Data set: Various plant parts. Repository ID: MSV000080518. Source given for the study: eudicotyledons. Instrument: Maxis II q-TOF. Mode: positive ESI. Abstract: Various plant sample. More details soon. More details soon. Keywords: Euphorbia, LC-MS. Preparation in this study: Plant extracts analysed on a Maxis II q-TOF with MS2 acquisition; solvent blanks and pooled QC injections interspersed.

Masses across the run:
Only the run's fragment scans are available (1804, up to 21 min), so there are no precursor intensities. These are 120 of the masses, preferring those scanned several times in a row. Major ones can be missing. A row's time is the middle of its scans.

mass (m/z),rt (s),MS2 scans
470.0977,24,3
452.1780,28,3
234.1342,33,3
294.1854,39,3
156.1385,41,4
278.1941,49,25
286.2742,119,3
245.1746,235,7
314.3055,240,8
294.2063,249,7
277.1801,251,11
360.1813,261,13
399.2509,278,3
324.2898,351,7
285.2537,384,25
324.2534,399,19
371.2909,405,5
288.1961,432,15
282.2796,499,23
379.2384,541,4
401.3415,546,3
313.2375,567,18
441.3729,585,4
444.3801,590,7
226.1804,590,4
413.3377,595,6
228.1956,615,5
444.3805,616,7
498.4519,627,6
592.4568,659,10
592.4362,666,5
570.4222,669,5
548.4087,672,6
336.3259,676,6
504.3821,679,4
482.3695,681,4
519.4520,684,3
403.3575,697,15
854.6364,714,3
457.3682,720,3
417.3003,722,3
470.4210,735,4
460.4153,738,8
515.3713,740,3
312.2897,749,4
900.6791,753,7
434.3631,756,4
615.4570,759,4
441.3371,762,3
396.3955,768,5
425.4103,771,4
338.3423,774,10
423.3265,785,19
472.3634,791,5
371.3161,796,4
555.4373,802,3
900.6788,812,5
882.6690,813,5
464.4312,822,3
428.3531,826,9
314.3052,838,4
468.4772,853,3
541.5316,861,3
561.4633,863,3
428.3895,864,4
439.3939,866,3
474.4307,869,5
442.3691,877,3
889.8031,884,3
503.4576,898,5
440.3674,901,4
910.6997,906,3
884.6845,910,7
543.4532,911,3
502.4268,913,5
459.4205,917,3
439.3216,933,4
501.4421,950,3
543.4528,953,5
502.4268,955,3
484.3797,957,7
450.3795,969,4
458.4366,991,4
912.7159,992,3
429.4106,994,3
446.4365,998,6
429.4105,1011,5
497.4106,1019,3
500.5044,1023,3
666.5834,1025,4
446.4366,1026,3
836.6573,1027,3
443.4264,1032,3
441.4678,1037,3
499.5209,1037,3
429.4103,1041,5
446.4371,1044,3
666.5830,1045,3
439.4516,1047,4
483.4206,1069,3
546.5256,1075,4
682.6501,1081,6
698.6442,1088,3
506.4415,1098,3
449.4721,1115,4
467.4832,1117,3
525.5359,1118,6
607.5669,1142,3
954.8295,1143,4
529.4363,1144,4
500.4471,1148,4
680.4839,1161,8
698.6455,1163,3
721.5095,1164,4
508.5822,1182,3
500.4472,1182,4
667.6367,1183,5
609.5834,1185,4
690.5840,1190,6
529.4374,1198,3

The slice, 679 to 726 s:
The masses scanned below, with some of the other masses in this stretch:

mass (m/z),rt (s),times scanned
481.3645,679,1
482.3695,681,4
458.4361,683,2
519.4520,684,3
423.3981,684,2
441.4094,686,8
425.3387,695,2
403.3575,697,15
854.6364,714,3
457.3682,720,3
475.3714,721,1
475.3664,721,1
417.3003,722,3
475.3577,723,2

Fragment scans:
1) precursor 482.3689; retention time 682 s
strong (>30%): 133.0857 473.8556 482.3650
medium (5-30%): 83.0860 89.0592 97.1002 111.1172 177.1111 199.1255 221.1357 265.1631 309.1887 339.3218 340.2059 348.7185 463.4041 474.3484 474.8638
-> Small ions: 111.1172 C8H15+, 97.1002 C7H13+, 89.0592 C4H9O2+, 83.0860 C6H11+. Commonly read as 89.0592 (polyethylene glycol unit), though other structures fit. No confident formula. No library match.

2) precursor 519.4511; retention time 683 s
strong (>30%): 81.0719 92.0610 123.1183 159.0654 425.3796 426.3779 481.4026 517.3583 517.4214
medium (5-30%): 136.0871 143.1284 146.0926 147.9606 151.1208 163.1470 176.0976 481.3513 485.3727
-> Small ions: 143.1284 C6H15N4+. No confident formula. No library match.

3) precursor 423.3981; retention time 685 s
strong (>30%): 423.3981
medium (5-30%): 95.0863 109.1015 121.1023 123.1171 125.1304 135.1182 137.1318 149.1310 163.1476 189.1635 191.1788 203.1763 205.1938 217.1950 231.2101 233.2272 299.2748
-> Ion formula probably C31H51+. (p = 0.80).
Fragment ions: 95.0863 C7H11+ | 109.1015 C8H13+ | 189.1635 C14H21+ | 205.1938 C15H25+ | 217.1950 C16H25+ | 231.2101 C17H27+ | 233.2272 C17H29+ | 423.3981 precursor

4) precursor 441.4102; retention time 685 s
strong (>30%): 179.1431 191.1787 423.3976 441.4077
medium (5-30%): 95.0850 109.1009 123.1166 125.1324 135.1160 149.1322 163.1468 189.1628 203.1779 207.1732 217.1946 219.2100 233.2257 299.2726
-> Ion formula C31H53O+; adduct and structure open. (p = 1.00).
Fragment ions: 95.0850 C7H11+ | 109.1009 C8H13+ | 125.1324 C9H17+ | 179.1431 C12H19O+ | 189.1628 C14H21+ | 207.1732 C14H23O+ | 217.1946 C16H25+ | 219.2100 C16H27+ | 233.2257 C17H29+ | 299.2726 C22H35+ | 423.3976 C31H51+ loss of H2O | 441.4077 precursor

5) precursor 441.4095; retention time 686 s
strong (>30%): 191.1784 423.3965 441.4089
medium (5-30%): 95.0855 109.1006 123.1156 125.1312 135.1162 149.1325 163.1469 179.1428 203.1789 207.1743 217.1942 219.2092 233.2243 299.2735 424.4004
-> C31H53O+; most likely C31H52O as [M+H]+. No structure assigned. (p = 0.91).
Fragment ions: 95.0855 C7H11+ | 109.1006 C8H13+ | 179.1428 C12H19O+ | 203.1789 C15H23+ | 207.1743 C14H23O+ | 217.1942 C16H25+ | 219.2092 C16H27+ | 299.2735 C22H35+ | 423.3965 C31H51+ loss of H2O | 441.4089 precursor

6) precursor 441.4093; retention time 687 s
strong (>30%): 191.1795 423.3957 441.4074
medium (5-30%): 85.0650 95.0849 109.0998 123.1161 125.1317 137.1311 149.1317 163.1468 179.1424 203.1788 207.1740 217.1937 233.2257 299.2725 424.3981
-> C31H53O+; most likely C31H52O as [M+H]+. No structure assigned. (p = 0.90).
Fragment ions: 85.0650 C5H9O+ | 95.0849 C7H11+ | 125.1317 C9H17+ | 179.1424 C12H19O+ | 203.1788 C15H23+ | 207.1740 C14H23O+ | 217.1937 C16H25+ | 233.2257 C17H29+ | 299.2725 C22H35+ | 423.3957 C31H51+ loss of H2O | 441.4074 precursor

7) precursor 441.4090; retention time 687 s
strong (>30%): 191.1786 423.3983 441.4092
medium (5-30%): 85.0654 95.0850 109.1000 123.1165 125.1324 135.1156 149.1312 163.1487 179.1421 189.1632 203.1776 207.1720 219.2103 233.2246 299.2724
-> C31H53O+; most likely C31H52O as [M+H]+. No structure assigned. (p = 0.90). Likely class: Prenol lipids.
Fragment ions: 85.0654 C5H9O+ | 95.0850 C7H11+ | 109.1000 C8H13+ | 125.1324 C9H17+ | 179.1421 C12H19O+ | 189.1632 C14H21+ | 219.2103 C16H27+ | 299.2724 C22H35+ | 423.3983 C31H51+ loss of H2O | 441.4092 precursor

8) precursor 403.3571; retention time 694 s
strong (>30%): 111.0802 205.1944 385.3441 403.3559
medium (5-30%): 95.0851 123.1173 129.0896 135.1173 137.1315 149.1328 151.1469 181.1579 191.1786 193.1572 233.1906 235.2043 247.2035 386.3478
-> Ion formula C27H47O2+; adduct and structure open. (p = 1.00).
Fragment ions: 95.0851 C7H11+ | 111.0802 C7H11O+ | 181.1579 C12H21O+ | 205.1944 C15H25+ | 233.1906 C16H25O+ | 235.2043 C16H27O+ | 385.3441 C27H45O+ loss of H2O | 403.3559 precursor

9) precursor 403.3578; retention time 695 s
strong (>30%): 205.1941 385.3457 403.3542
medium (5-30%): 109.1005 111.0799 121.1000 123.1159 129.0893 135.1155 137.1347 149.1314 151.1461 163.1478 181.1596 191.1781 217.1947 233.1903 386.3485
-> Ion formula C27H47O2+; adduct and structure open. (p = 1.00).
Fragment ions: 109.1005 C8H13+ | 111.0799 C7H11O+ | 205.1941 C15H25+ | 217.1947 C16H25+ | 233.1903 C16H25O+ | 385.3457 C27H45O+ loss of H2O | 403.3542 precursor

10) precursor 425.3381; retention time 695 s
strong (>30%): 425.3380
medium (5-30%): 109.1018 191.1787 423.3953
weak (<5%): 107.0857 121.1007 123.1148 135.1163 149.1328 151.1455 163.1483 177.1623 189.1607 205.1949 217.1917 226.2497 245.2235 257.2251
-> C27H46NaO2+; most likely C27H46O2 as [M+Na]+. No structure assigned. Another ion of the same compound would help confirm this. (p = 0.76).
Fragment ions: 107.0857 C8H11+ | 109.1018 C8H13+ | 205.1949 C15H25+ | 425.3380 precursor

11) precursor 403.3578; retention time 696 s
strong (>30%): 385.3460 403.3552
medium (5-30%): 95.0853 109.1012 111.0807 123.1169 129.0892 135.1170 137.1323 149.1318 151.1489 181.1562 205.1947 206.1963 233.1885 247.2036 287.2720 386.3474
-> Appears at about the same time as scan 10, and together they fit one molecule, C27H46O2, as [M+Na]+ there and [M+H]+ here. The ion is then C27H47O2+.
Fragment ions: 95.0853 C7H11+ | 109.1012 C8H13+ | 111.0807 C7H11O+ | 151.1489 C11H19+ | 205.1947 C15H25+ | 233.1885 C16H25O+ | 287.2720 C21H35+ | 385.3460 C27H45O+ loss of H2O | 403.3552 precursor

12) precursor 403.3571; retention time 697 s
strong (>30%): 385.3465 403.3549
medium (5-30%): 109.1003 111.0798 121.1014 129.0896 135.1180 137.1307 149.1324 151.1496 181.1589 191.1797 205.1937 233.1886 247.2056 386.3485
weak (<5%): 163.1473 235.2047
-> Comes out with scan 10, and the two masses fit one molecule, C27H46O2, as [M+Na]+ there and [M+H]+ here. So this ion is probably C27H47O2+.
Fragment ions: 109.1003 C8H13+ | 111.0798 C7H11O+ | 181.1589 C12H21O+ | 205.1937 C15H25+ | 233.1886 C16H25O+ | 235.2047 C16H27O+ | 247.2056 C17H27O+ | 385.3465 C27H45O+ loss of H2O | 403.3549 precursor

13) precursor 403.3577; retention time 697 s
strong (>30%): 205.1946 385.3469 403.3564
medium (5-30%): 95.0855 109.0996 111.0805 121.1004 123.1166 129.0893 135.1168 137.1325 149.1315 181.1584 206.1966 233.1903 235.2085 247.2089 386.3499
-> Appears at about the same time as scan 10, and together they fit one molecule, C27H46O2, as [M+Na]+ there and [M+H]+ here. The ion is then C27H47O2+.
Fragment ions: 95.0855 C7H11+ | 111.0805 C7H11O+ | 181.1584 C12H21O+ | 205.1946 C15H25+ | 233.1903 C16H25O+ | 385.3469 C27H45O+ loss of H2O | 403.3564 precursor

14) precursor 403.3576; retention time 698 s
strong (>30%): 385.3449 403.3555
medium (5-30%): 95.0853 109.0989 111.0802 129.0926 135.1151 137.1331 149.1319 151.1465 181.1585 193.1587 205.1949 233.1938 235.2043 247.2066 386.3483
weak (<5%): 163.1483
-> Elutes with scan 10, and the two masses fit one molecule, C27H46O2, as [M+Na]+ there and [M+H]+ here. That would make the ion C27H47O2+.
Fragment ions: 95.0853 C7H11+ | 111.0802 C7H11O+ | 181.1585 C12H21O+ | 193.1587 C13H21O+ | 205.1949 C15H25+ | 235.2043 C16H27O+ | 247.2066 C17H27O+ | 385.3449 C27H45O+ loss of H2O | 403.3555 precursor

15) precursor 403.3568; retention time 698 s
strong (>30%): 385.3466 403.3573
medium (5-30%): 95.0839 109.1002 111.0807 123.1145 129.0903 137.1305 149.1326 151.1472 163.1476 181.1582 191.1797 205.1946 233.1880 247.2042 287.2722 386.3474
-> Elutes with scan 10, and the two masses fit one molecule, C27H46O2, as [M+Na]+ there and [M+H]+ here. The ion is then C27H47O2+.
Fragment ions: 109.1002 C8H13+ | 111.0807 C7H11O+ | 129.0903 C7H13O2+ | 151.1472 C11H19+ | 181.1582 C12H21O+ | 205.1946 C15H25+ | 247.2042 C17H27O+ | 287.2722 C21H35+ | 385.3466 C27H45O+ loss of H2O | 403.3573 precursor

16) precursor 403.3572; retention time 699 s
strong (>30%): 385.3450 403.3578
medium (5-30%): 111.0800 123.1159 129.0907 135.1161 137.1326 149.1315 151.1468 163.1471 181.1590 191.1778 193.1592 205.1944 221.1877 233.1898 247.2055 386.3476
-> Elutes with scan 10, and the two masses fit one molecule, C27H46O2, as [M+Na]+ there and [M+H]+ here. The ion is then C27H47O2+.
Fragment ions: 111.0800 C7H11O+ | 129.0907 C7H13O2+ | 181.1590 C12H21O+ | 193.1592 C13H21O+ | 205.1944 C15H25+ | 233.1898 C16H25O+ | 247.2055 C17H27O+ | 385.3450 C27H45O+ loss of H2O | 403.3578 precursor

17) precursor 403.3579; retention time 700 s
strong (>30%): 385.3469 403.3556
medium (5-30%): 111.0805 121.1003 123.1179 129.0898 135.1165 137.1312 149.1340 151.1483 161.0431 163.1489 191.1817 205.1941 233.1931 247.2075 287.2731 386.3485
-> Appears at about the same time as scan 10, and the two masses fit one molecule, C27H46O2, as [M+Na]+ there and [M+H]+ here. That would make the ion C27H47O2+.
Fragment ions: 111.0805 C7H11O+ | 151.1483 C11H19+ | 205.1941 C15H25+ | 287.2731 C21H35+ | 385.3469 C27H45O+ loss of H2O | 403.3556 precursor

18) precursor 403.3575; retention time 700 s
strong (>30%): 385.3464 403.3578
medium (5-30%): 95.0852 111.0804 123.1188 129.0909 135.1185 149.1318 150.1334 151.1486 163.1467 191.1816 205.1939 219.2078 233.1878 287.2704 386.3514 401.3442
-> Comes out with scan 10, and the two masses fit one molecule, C27H46O2, as [M+Na]+ there and [M+H]+ here. So this ion is probably C27H47O2+.
Fragment ions: 95.0852 C7H11+ | 111.0804 C7H11O+ | 129.0909 C7H13O2+ | 151.1486 C11H19+ | 205.1939 C15H25+ | 385.3464 C27H45O+ loss of H2O | 403.3578 precursor

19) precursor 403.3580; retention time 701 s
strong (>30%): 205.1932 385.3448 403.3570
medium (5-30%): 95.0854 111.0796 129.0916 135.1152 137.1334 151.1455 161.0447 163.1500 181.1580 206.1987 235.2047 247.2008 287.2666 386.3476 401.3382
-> Comes out with scan 10, and the two masses fit one molecule, C27H46O2, as [M+Na]+ there and [M+H]+ here. So this ion is probably C27H47O2+.

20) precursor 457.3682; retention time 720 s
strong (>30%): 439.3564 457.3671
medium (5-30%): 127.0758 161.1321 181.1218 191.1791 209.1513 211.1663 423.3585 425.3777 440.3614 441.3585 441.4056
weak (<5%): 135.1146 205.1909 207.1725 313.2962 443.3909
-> Ion formula C30H49O3+; adduct and structure open. (p = 1.00).
Fragment ions: 127.0758 C7H11O2+ | 161.1321 C12H17+ | 181.1218 C11H17O2+ | 439.3564 C30H47O2+ loss of H2O | 457.3671 precursor
Possible structures for C30H48O3 [M+H]+ (probability): 0.07 Bryonolic acid, CC1(C(=O)O)CCC2(C)CCC3(C)C4=C(CCC3(C)C2C1)C1(C)CCC(O)C(C)(C)C1CC4 | 0.04 Masticadienolic acid, CC(=CCCC(C)C1CCC2(C)C3=CCC4C(C)(C)C(O)CCC4(C)C3CCC12C)C(=O)O | 0.03 Ursolic acid (Malol), CC1CC(C(=O)O)C2CCC3(C)C(=CCC4C5(C)CCC(O)C(C)(C)C5CCC43C)C2C1C | 0.86 something else

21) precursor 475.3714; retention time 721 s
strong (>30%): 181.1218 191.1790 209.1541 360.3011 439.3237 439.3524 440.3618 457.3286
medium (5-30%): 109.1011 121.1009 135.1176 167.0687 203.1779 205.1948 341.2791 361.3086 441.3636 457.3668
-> Small ions: 109.1011 C8H13+. No confident formula. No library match.

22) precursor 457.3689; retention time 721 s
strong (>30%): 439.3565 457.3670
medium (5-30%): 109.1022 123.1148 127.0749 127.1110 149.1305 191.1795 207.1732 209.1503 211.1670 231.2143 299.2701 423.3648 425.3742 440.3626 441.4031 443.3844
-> Ion formula C30H49O3+; adduct and structure open.

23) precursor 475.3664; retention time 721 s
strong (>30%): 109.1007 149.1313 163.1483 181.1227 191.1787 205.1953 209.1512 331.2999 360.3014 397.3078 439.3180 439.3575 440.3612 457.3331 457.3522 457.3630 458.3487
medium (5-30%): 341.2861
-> Small ions: 109.1007 C8H13+. No confident formula. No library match.

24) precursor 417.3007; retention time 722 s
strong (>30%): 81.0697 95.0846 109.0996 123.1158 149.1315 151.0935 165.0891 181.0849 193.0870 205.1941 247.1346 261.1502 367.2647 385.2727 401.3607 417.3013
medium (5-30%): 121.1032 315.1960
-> C26H41O4+; most likely C26H40O4 as [M+H]+. No structure assigned. (p = 0.79).
Fragment ions: 81.0697 C6H9+ | 95.0846 C7H11+ | 181.0849 C10H13O3+ | 205.1941 C15H25+ | 315.1960 C20H27O3+ | 367.2647 C25H35O2+ | 385.2727 C25H37O3+ loss of CH4O | 417.3013 precursor

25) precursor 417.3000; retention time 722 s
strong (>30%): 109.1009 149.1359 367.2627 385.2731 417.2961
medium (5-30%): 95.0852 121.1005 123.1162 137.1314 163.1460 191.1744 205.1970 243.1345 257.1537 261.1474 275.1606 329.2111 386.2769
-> Precursor loses CH4O to 385.2731. Small ions: 109.1009 C8H13+, 95.0852 C7H11+. No confident formula. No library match.

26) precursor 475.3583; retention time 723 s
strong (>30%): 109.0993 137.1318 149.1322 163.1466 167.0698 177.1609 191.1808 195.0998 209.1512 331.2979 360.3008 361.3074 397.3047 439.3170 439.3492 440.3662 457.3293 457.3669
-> No confident formula. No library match.

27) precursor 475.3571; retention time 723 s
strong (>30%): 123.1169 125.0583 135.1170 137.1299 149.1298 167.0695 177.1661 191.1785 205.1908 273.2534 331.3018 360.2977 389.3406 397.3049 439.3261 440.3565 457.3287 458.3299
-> No confident formula. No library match.

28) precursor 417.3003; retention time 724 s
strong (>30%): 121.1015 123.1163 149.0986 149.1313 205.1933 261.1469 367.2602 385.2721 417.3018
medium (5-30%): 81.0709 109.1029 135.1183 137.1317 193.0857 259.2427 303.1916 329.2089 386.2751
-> C26H41O4+; most likely C26H40O4 as [M+H]+. No structure assigned.

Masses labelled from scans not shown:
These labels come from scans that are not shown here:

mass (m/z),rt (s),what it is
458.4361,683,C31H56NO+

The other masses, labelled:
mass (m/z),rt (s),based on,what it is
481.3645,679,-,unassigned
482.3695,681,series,"likely a PEG-type polymer or detergent, in a series 44.026 Da apart in neutral mass"
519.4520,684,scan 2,unassigned
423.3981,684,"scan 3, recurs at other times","tentatively C31H51+ (perhaps background, or a peak's tail)"
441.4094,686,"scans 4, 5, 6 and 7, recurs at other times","probably C31H52O [M+H]+ (perhaps background, or a peak's tail)"
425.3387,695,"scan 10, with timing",probably [M+Na]+ of the molecule that gives 403.3575 (C27H46O2)
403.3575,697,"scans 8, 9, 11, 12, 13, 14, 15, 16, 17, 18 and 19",probably C27H46O2 [M+H]+
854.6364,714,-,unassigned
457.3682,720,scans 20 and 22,C30H49O3+
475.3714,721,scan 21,unassigned
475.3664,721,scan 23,unassigned
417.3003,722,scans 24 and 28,probably C26H40O4 [M+H]+
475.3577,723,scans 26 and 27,unassigned

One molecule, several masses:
- At 697 s, 2 masses probably come from one molecule, C27H46O2: 403.3575 [M+H]+ and 425.3387 [M+Na]+.